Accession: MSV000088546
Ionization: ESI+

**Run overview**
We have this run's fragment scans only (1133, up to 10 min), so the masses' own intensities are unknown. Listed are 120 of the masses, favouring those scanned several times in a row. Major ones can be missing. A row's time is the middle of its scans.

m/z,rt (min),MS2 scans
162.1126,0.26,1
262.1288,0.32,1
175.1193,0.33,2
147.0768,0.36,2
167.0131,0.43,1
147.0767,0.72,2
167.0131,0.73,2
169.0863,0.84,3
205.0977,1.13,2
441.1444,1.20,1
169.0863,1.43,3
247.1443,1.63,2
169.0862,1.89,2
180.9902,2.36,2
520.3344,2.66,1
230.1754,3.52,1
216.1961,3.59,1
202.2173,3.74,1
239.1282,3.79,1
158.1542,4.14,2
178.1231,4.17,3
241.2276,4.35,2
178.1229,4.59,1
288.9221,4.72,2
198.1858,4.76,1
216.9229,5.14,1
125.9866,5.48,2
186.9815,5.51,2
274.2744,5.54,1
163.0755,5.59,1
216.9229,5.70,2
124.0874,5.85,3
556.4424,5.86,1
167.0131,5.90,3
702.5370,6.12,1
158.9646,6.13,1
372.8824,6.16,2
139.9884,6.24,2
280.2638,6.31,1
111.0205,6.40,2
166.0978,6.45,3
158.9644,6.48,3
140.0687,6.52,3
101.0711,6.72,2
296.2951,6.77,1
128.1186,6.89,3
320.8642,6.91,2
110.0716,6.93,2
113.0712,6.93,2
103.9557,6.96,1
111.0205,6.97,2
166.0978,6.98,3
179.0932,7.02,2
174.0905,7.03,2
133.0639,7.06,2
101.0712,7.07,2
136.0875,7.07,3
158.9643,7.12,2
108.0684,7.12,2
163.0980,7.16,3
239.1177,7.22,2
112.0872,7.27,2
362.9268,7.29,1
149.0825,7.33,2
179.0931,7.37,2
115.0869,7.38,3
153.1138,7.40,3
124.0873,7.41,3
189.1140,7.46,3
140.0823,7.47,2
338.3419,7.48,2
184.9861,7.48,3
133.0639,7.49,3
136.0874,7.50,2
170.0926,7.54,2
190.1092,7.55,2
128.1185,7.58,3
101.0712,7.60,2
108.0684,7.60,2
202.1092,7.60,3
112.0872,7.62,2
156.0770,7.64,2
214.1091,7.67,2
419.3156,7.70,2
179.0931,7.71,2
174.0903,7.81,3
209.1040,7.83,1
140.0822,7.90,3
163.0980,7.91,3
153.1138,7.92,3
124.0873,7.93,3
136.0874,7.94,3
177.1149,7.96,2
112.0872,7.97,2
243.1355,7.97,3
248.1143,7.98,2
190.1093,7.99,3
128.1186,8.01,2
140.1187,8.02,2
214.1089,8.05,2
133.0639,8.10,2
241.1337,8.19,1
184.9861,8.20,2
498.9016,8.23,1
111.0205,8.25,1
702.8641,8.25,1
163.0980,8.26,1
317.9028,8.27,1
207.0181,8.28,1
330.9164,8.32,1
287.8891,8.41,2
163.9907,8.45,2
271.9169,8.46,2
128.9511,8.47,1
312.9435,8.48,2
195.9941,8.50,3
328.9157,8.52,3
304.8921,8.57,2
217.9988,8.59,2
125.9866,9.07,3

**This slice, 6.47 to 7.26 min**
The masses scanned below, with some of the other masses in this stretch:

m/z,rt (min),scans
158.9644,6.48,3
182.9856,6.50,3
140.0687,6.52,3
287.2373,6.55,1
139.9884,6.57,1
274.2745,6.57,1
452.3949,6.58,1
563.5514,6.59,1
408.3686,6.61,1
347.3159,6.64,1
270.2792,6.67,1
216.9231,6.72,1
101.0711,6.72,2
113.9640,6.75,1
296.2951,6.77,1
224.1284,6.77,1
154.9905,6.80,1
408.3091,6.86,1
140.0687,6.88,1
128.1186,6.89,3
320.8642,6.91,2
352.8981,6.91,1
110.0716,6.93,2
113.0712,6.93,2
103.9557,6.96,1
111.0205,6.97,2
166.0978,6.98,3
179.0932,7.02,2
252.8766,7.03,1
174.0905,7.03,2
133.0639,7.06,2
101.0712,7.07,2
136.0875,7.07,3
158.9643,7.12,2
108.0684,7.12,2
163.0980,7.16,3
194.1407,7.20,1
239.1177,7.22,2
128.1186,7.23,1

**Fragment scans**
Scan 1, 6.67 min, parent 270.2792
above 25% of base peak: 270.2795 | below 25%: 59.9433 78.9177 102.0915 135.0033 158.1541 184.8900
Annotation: Best ion formula, uncertain: C17H36NO+. This scan alone may not settle the call.

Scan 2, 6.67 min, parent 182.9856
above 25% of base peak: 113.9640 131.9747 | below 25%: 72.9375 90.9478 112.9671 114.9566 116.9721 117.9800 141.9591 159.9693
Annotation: Reads as inorganic or metal-containing ion. (p = 0.80)

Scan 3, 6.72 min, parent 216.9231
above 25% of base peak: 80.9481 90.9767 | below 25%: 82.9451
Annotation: Reads as salt cluster ion (C2O2ClF3Na3+). (p = 0.97)

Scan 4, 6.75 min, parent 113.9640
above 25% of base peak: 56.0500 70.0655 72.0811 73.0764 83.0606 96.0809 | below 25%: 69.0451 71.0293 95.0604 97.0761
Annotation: Unassigned.

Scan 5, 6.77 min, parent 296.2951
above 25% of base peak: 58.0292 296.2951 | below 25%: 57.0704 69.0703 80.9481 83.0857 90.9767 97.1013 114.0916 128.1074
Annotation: Tentatively the lipid FA 18:1 amide of methylamine (C19H37NO, [M+H]+). (p = 0.55).
Assigned peaks: 296.2951 C19H38NO+ (precursor) | 128.1074 C7H14NO+ | 114.0916 C6H12NO+ | 97.1013 C7H13+ | 83.0857 C6H11+ | 69.0703 C5H9+ | 58.0292 C2H4NO+ | 57.0704 C4H9+

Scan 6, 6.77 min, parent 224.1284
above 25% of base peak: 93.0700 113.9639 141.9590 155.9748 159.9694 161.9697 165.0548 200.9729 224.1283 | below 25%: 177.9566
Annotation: Best ion formula, uncertain: C12H18NO3+. Some main peaks are unassigned, so the spectrum may be mixed.

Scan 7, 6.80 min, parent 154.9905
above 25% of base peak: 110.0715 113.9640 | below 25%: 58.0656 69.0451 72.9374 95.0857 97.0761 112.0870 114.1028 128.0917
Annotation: Reads as iron adduct ion (FeC4H7N2O+). This scan alone may not settle the call. (p = 0.93)

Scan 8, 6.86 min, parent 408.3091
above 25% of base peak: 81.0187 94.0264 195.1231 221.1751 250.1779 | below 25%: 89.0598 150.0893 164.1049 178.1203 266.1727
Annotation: Small ions: 89.0598 C4H9O2+. Possible markers: 89.0598 (polyethylene glycol unit).

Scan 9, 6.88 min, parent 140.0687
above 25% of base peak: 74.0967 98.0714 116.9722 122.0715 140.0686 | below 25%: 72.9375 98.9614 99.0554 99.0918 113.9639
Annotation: Small ions: 99.0554 C4H7N2O+, 98.0714 C4H8N3+.

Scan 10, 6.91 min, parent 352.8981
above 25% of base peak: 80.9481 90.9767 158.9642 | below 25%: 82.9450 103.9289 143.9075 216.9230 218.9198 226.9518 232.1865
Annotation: Reads as inorganic or metal-containing ion. (p = 0.80)

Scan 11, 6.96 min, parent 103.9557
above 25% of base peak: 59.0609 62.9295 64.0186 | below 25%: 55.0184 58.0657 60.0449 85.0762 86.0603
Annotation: Unassigned.

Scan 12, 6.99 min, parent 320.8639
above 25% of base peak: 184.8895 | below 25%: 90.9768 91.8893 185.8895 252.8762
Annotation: Reads as inorganic or metal-containing ion. (p = 0.80)

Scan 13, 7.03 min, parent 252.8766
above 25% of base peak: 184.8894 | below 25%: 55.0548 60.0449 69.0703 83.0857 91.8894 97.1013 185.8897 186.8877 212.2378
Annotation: Unknown.

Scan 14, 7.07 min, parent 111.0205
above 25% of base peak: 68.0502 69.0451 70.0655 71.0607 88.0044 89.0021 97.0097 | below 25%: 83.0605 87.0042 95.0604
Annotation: Unassigned.

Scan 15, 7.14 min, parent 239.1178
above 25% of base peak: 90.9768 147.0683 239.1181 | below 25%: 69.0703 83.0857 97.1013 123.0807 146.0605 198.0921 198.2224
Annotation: Best ion formula, uncertain: C15H15N2O+. This scan alone may not settle the call. (p = 0.70).
Assigned peaks: 239.1181 C15H15N2O+ (precursor) | 198.0921 C13H12NO+ | 147.0683 C9H9NO+• | 146.0605 C9H8NO+ | 123.0807 C8H11O+ | 69.0703 C5H9+

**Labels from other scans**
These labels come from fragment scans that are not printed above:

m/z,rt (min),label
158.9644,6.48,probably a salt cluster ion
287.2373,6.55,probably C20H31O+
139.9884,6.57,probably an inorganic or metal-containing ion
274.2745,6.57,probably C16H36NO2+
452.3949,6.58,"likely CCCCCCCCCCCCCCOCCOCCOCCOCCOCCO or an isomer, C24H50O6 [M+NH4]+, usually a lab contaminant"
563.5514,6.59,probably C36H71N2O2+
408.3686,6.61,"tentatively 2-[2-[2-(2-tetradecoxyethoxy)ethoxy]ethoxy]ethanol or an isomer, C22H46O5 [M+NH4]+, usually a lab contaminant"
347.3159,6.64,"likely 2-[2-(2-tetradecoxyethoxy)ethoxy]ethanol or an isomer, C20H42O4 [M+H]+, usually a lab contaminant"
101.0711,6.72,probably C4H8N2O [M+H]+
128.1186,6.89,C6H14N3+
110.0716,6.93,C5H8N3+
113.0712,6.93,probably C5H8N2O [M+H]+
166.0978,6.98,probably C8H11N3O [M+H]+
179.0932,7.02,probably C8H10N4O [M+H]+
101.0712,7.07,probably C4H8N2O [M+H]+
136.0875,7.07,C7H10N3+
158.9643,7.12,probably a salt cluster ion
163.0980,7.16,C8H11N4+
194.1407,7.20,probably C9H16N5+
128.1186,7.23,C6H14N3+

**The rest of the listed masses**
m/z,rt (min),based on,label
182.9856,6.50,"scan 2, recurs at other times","probably an inorganic or metal-containing ion (perhaps background, or a peak's tail)"
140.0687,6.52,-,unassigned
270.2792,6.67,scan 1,tentatively C17H36NO+
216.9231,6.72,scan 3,probably a salt cluster ion
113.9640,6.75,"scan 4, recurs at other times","unassigned (perhaps background, or a peak's tail)"
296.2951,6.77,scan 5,"tentatively FA 18:1 amide of methylamine, C19H37NO [M+H]+"
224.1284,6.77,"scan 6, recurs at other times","tentatively C12H18NO3+ (the spectrum may be mixed) (perhaps background, or a peak's tail)"
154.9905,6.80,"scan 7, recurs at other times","probably an iron adduct ion (perhaps background, or a peak's tail)"
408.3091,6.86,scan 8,unassigned
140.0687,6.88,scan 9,unassigned
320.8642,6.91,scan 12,probably an inorganic or metal-containing ion
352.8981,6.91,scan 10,probably an inorganic or metal-containing ion
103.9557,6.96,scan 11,unassigned
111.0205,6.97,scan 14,unassigned
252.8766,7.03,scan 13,unassigned
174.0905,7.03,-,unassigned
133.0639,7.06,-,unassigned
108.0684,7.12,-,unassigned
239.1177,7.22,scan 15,tentatively C15H15N2O+